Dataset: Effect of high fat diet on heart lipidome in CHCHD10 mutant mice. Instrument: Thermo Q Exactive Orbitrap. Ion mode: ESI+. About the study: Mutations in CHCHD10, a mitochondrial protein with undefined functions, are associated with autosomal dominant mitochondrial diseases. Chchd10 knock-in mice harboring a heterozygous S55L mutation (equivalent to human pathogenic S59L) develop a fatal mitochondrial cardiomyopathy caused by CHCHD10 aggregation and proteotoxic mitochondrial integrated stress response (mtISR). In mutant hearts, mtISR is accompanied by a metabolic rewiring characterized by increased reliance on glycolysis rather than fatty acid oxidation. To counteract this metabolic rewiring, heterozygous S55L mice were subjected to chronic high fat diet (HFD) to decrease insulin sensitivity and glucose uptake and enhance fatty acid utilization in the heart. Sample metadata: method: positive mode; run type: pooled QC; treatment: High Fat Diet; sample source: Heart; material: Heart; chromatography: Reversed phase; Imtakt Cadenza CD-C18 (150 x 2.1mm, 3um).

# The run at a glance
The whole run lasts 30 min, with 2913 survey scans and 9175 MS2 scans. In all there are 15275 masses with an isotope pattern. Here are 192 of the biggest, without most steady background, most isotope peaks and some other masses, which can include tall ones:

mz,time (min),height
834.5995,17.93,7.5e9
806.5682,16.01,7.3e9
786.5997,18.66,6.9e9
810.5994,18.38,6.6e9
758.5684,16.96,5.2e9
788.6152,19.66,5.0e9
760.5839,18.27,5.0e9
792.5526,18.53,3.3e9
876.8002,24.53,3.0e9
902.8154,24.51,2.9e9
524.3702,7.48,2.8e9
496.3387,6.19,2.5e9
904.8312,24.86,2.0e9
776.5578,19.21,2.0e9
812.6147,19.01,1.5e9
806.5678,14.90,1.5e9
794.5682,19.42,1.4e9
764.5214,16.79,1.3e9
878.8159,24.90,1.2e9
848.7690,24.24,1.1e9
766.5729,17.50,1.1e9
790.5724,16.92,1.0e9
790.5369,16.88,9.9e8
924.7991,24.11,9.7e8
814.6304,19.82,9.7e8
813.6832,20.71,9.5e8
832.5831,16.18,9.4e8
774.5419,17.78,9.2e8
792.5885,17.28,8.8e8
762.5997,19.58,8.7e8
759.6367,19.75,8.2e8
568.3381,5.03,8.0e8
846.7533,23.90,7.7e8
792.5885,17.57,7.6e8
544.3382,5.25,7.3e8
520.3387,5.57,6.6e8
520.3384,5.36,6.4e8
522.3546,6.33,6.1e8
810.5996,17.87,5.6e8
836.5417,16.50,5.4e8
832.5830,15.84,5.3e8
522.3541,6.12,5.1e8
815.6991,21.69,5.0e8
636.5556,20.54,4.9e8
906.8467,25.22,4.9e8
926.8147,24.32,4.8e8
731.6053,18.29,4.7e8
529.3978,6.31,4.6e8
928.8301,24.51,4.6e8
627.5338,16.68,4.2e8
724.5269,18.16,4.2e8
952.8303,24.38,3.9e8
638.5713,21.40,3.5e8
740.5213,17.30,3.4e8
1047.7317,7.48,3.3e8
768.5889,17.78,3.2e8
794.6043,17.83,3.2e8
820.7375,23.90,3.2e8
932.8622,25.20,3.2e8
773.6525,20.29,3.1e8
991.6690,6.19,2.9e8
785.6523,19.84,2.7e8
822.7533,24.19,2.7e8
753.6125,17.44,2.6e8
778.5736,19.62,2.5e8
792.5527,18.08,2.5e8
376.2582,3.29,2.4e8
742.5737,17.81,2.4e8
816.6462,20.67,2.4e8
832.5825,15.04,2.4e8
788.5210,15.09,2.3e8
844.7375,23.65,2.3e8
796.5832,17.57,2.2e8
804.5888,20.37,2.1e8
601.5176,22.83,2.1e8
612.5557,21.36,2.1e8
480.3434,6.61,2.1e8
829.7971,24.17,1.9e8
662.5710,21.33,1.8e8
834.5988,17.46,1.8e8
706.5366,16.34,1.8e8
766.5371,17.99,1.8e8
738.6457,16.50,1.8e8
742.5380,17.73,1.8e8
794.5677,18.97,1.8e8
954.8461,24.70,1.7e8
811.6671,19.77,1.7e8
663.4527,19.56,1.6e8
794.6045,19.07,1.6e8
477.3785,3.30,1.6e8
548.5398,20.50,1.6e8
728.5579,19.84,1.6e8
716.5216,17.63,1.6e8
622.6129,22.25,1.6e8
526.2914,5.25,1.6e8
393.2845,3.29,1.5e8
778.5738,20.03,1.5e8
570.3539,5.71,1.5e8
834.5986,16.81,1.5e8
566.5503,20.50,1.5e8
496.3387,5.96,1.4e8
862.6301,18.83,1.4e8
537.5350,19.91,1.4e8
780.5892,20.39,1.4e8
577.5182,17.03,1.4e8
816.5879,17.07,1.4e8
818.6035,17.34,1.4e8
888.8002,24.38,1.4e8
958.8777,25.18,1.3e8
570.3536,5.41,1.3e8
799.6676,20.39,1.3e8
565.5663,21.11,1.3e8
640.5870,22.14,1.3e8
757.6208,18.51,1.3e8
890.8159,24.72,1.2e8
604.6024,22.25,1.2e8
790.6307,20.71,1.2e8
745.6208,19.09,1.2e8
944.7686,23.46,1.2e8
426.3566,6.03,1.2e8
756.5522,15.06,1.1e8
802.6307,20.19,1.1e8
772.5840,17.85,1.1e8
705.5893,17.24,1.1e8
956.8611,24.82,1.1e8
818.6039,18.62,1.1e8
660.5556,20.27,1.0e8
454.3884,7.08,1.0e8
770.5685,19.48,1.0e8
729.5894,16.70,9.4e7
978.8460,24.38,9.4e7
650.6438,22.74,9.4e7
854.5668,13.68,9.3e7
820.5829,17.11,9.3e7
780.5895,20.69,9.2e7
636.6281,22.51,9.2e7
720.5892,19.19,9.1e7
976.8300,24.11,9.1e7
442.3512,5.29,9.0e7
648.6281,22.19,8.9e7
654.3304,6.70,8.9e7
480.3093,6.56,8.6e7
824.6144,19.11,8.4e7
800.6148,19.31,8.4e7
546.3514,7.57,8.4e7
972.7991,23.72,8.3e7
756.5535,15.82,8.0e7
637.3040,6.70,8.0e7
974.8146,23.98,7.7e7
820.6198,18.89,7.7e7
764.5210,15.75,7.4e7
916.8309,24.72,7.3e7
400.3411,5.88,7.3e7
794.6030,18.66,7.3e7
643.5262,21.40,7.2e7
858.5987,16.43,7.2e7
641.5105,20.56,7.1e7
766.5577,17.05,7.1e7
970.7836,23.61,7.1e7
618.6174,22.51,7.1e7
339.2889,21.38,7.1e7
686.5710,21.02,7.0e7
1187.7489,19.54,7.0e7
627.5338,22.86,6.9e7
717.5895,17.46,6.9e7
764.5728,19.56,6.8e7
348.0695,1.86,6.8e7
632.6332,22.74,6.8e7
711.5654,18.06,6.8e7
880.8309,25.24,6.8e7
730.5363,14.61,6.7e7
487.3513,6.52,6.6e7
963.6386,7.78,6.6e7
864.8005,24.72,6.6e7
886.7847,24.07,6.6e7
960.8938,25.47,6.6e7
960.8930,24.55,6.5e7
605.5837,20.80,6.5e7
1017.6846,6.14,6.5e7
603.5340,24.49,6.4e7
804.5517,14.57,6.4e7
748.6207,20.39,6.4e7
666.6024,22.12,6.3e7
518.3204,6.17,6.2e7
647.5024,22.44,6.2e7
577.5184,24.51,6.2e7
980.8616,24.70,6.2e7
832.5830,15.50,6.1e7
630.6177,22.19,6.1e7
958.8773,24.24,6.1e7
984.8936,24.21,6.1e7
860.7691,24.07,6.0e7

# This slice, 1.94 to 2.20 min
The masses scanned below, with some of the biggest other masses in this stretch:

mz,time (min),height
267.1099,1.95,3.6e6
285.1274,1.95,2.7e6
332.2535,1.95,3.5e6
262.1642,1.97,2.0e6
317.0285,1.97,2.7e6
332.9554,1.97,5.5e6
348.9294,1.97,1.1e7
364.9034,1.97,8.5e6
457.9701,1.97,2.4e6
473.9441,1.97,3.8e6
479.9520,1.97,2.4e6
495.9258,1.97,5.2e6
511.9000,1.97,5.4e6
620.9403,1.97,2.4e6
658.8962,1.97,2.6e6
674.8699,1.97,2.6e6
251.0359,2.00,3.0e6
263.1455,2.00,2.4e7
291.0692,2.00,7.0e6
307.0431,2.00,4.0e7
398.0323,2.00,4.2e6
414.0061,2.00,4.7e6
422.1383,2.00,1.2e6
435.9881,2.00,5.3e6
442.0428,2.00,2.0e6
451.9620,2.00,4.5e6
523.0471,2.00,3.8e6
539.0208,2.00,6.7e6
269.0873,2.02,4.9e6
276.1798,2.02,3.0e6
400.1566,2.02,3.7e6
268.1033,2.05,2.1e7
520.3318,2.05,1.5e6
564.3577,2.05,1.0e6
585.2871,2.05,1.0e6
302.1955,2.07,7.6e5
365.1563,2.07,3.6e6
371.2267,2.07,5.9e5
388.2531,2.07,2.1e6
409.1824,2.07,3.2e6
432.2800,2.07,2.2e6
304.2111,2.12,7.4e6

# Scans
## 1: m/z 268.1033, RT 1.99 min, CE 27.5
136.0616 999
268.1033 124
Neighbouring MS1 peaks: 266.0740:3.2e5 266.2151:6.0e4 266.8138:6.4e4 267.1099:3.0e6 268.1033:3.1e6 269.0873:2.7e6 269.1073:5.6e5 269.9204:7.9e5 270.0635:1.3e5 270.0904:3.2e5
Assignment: The ion is C10H14N5O4+. Estimated probability 1.00.
Possible structures for C10H13N5O4 [M+H]+ (probability):
- Adenosine, Nc1ncnc2c1ncn2C1OC(CO)C(O)C1O, p=34%
- 2-(6-aminopurin-9-yl)oxane-3,4,5-triol, Nc1ncnc2c1ncn2C1OCC(O)C(O)C1O, p=4%
- 2-(6-aminopurin-9-yl)-5-methoxyoxolane-3,4-diol, COC1OC(n2cnc3c(N)ncnc32)C(O)C1O, p=3%
- none of these, p=59%
Fragment ions:
- 136.0616 C5H6N5+ (C5H8O4 lost)
- 268.1033 C10H14N5O4+ (precursor)

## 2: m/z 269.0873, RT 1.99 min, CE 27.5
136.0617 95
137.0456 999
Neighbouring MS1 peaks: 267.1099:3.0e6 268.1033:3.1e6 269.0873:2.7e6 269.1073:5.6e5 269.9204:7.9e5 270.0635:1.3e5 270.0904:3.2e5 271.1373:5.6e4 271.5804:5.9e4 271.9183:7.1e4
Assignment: Best structure, with high confidence: Inosine, O=c1nc[nH]c2c1ncn2C1OC(CO)C(O)C1O (C10H12N4O5, [M+H]+). Estimated probability 0.91.
Possible structures for C10H12N4O5 [M+H]+ (probability):
- Inosine, O=c1nc[nH]c2c1ncn2C1OC(CO)C(O)C1O, p=91%
- none of these, p=9%
Fragment ions:
- 137.0456 C5H5N4O+ (C5H8O4 lost)

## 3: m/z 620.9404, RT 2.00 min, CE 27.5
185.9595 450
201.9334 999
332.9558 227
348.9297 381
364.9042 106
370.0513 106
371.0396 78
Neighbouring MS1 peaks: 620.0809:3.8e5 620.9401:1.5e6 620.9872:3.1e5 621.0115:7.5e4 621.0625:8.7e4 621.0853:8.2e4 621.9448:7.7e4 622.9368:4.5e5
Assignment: Reads as inorganic or metal-containing ion. Estimated probability 0.65.

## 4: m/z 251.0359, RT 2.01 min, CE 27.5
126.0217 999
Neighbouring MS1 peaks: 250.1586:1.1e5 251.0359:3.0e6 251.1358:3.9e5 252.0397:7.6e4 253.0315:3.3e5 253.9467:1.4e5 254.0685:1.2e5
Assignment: The ion is C4H15N2O6S2+. Estimated probability 0.94.
Fragment ions:
- 126.0217 C2H8NO3S+ (C2H7NO3S lost)

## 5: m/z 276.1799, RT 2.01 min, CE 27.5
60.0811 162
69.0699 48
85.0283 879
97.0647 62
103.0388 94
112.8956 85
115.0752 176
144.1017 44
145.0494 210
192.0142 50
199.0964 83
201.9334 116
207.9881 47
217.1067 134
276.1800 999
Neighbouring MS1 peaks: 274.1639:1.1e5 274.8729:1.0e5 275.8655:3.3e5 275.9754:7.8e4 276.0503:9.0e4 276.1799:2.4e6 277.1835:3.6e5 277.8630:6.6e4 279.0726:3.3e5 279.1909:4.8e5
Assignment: CAR 6:0;O, C13H25NO5, [M+H]+; acylcarnitine by its class-specific fragments. Only the carbons, unsaturation and extra oxygens of the chain are known.
Fragment ions:
- 60.0811 C3H10N+
- 69.0699 C5H9+
- 85.0283 C4H5O2+ (C9H21NO3 lost)
- 97.0647 C6H9O+ (C7H17NO4 lost)
- 103.0388 C4H7O3+ (C9H19NO2 lost)
- 115.0752 C6H11O2+ (C7H15NO3 lost)
- 144.1017 C7H14NO2+ (C6H12O3 lost)
- 145.0494 C6H9O4+ (C7H17NO lost)
- 199.0964 C10H15O4+
- 217.1067 C10H17O5+ (C3H9N lost)
- 276.1800 C13H26NO5+ (precursor)

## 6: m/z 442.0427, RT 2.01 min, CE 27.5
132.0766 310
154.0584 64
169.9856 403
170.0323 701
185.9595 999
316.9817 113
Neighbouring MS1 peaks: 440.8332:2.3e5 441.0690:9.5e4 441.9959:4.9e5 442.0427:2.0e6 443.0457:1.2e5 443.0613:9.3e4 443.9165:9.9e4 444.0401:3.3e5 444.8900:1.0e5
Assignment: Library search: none. No formula scored well.

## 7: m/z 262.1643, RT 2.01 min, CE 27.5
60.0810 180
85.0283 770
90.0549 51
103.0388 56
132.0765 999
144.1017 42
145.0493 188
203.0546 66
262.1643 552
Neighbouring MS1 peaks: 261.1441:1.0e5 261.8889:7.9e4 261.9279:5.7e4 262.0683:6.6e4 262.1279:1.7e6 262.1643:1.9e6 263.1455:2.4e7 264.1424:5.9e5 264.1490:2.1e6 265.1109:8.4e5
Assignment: Level 3: CAR 5:0;O | C12H23NO5 | [M+H]+.
Fragment ions:
- 60.0810 C3H10N+
- 85.0283 C4H5O2+ (C8H19NO3 lost)
- 90.0549 C3H8NO2+ (C9H16O3 lost)
- 103.0388 C4H7O3+ (C8H17NO2 lost)
- 144.1017 C7H14NO2+ (C5H10O3 lost)
- 145.0493 C6H9O4+ (C6H15NO lost)
- 262.1643 C12H24NO5+ (precursor)

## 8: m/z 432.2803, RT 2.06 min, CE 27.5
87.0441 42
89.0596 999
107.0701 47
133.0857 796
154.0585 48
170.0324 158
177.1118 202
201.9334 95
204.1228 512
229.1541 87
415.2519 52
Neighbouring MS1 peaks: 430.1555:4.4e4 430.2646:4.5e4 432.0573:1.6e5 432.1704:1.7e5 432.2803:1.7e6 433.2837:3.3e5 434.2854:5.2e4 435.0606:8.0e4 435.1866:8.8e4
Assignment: The ion is C18H42NO10+. Estimated probability 1.00. Class: Organooxygen compounds.
Fragment ions:
- 87.0441 C4H7O2+
- 89.0596 C4H9O2+
- 107.0701 C4H11O3+
- 133.0857 C6H13O3+
- 177.1118 C8H17O4+
- 204.1228 C9H18NO4+
- 415.2519 C18H39O10+ (NH3 lost)

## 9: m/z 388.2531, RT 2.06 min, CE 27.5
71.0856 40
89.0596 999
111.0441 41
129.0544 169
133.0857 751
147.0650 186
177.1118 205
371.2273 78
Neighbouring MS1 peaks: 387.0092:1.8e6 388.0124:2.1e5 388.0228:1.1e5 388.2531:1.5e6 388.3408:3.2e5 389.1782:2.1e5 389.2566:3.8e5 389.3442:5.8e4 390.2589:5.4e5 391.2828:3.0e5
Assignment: [M+NH4]+ of C16H34O9, probably Octaethylene glycol, OCCOCCOCCOCCOCCOCCOCCOCCO. Estimated probability 0.89.
Possible structures for C16H34O9 [M+NH4]+ (probability):
- Octaethylene glycol, OCCOCCOCCOCCOCCOCCOCCOCCO, p=89%
- none of these, p=11%
Fragment ions:
- 71.0856 C5H11+
- 89.0596 C4H9O2+
- 111.0441 C6H7O2+
- 129.0544 C6H9O3+
- 133.0857 C6H13O3+
- 147.0650 C6H11O4+
- 177.1118 C8H17O4+
- 371.2273 C16H35O9+ (NH3 lost)

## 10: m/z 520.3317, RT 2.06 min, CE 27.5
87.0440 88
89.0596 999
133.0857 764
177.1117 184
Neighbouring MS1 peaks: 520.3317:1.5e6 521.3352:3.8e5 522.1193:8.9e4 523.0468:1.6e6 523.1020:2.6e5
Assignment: undecaethylene glycol, C22H46O12, [M+NH4]+, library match (level 2). SMILES OCCOCCOCCOCCOCCOCCOCCOCCOCCOCCOCCO. Belongs to Organic oxygen compounds / Organooxygen compounds.
Fragment ions:
- 87.0440 C4H7O2+
- 89.0596 C4H9O2+
- 133.0857 C6H13O3+
- 177.1117 C8H17O4+

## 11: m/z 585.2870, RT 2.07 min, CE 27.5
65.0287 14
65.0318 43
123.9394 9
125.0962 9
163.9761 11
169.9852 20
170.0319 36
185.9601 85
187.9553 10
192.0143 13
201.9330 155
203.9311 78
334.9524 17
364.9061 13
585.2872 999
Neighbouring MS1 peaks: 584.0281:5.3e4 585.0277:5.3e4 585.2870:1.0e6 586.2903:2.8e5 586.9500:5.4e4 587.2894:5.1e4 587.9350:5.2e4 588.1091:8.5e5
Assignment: The ion is C24H50KO13+. This ion alone may not settle the call.

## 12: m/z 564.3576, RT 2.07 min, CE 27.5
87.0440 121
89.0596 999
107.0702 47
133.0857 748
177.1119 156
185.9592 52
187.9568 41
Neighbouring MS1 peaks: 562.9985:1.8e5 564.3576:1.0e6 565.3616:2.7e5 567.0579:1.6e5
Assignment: C24H50O13, [M+NH4]+: dodecaethylene glycol or an isomer (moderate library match). OCCOCCOCCOCCOCCOCCOCCOCCOCCOCCOCCOCCO.
Fragment ions:
- 87.0440 C4H7O2+
- 89.0596 C4H9O2+
- 133.0857 C6H13O3+
- 177.1119 C8H17O4+

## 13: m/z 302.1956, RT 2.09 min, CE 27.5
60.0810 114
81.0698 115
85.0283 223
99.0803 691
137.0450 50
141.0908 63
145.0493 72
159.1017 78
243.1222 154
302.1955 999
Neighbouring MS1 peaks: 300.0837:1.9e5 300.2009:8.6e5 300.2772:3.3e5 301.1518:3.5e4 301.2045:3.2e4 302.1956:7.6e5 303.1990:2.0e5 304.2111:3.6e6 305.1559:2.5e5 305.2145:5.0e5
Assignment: Ion C15H28NO5+, likely [M+H]+ of C15H27NO5; structure open. Estimated probability 0.92.
Possible structures for C15H27NO5 [M+H]+ (probability):
- CC1CCCC(CC(=O)OC(CC(=O)[O-])C[N+](C)(C)C)O1 (in silico), p=12%
- CCC1CCC(CC(=O)OC(CC(=O)[O-])C[N+](C)(C)C)O1 (in silico), p=3%
- none of these, p=85%
Fragment ions:
- 60.0810 C3H10N+
- 81.0698 C6H9+
- 85.0283 C4H5O2+
- 99.0803 C6H11O+
- 137.0450 C4H9O5+ (C11H19N lost)
- 141.0908 C8H13O2+ (C7H15NO3 lost)
- 145.0493 C6H9O4+ (C9H19NO lost)
- 159.1017 C8H15O3+ (C7H13NO2 lost)
- 243.1222 C12H19O5+ (C3H9N lost)
- 302.1955 C15H28NO5+ (precursor)

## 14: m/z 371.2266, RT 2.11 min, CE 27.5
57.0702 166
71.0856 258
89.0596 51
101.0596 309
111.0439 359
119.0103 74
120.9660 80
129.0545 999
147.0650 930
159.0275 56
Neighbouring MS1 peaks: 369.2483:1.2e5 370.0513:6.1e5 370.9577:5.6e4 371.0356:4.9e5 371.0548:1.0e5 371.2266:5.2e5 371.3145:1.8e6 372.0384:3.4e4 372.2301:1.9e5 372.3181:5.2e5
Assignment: Elutes with scan 9, and together they fit one molecule, C16H34O9, as [M+NH4]+ there and [M+H]+ here. That would make the ion C16H35O9+.
Fragment ions:
- 57.0702 C4H9+
- 71.0856 C5H11+
- 89.0596 C4H9O2+
- 101.0596 C5H9O2+
- 111.0439 C6H7O2+
- 129.0545 C6H9O3+
- 147.0650 C6H11O4+

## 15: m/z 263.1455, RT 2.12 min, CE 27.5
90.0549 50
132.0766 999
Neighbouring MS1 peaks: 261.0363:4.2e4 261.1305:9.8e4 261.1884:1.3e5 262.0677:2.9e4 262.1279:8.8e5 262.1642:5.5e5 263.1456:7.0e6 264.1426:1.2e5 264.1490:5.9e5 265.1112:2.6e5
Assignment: The ion is C8H19N6O4+. Estimated probability 1.00. Class: Carboxylic acids and derivatives.
Fragment ions:
- 90.0549 C3H8NO2+ (C5H11N5O2 lost)
- 132.0766 C4H10N3O2+ (C4H9N3O2 lost)

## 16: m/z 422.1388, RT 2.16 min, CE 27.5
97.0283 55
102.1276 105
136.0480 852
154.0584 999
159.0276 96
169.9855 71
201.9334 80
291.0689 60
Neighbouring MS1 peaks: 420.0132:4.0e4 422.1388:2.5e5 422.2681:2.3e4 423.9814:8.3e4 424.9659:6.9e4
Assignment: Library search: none. No formula scored well. Low-mass fragments fit 102.1276 C6H16N+, 97.0283 C5H5O2+.

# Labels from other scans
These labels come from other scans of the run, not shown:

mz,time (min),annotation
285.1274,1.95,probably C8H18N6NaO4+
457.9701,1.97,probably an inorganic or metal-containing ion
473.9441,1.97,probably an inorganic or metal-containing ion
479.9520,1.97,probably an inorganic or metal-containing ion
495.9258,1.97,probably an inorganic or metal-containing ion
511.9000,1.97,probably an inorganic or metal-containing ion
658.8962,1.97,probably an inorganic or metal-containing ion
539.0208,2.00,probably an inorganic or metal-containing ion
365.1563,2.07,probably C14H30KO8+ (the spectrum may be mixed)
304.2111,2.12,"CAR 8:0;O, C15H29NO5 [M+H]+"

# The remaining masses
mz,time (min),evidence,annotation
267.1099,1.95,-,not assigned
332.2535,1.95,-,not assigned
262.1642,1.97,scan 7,"CAR 5:0;O, C12H23NO5 [M+H]+"
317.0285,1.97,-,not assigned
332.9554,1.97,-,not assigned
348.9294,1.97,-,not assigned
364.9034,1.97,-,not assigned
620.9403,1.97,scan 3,probably an inorganic or metal-containing ion
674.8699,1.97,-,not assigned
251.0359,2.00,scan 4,C4H15N2O6S2+
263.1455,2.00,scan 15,C8H19N6O4+
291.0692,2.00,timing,probably [M+Na]+ of the molecule that gives 269.0873 (Inosine)
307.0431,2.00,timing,probably [M+K]+ of the molecule that gives 269.0873 (Inosine)
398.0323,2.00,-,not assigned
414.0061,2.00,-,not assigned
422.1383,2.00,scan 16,not assigned
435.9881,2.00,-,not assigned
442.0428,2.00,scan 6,not assigned
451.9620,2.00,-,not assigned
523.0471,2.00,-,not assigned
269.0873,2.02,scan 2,"Inosine, C10H12N4O5 [M+H]+"
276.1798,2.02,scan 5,"CAR 6:0;O, C13H25NO5 [M+H]+"
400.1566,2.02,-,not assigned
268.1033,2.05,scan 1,C10H14N5O4+
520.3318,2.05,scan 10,"putatively undecaethylene glycol, C22H46O12 [M+NH4]+, usually a lab contaminant"
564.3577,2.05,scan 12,"tentatively dodecaethylene glycol or an isomer, C24H50O13 [M+NH4]+, usually a lab contaminant"
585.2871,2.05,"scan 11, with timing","probably [M+K]+ of the molecule that gives 564.3577 (tentatively dodecaethylene glycol or an isomer), usually a lab contaminant"
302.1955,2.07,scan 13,probably C15H27NO5 [M+H]+
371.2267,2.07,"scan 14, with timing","probably [M+H]+ of the molecule that gives 388.2531 (likely Octaethylene glycol), usually a lab contaminant"
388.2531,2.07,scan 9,"likely Octaethylene glycol, C16H34O9 [M+NH4]+, usually a lab contaminant"
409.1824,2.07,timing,"probably [M+K]+ of the molecule that gives 388.2531 (likely Octaethylene glycol), usually a lab contaminant"
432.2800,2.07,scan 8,C18H42NO10+

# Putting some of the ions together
- At 2.02 min, 3 masses probably come from one molecule, Inosine (C10H12N4O5): 269.0873 [M+H]+, 291.0692 [M+Na]+ and 307.0431 [M+K]+.
- At 2.05 min, 2 masses probably come from one molecule, tentatively dodecaethylene glycol or an isomer (C24H50O13), usually a lab contaminant: 564.3577 [M+NH4]+ and 585.2871 [M+K]+.
- At 2.07 min, 3 masses probably come from one molecule, likely Octaethylene glycol (C16H34O9), usually a lab contaminant: 388.2531 [M+NH4]+, 371.2267 [M+H]+ and 409.1824 [M+K]+.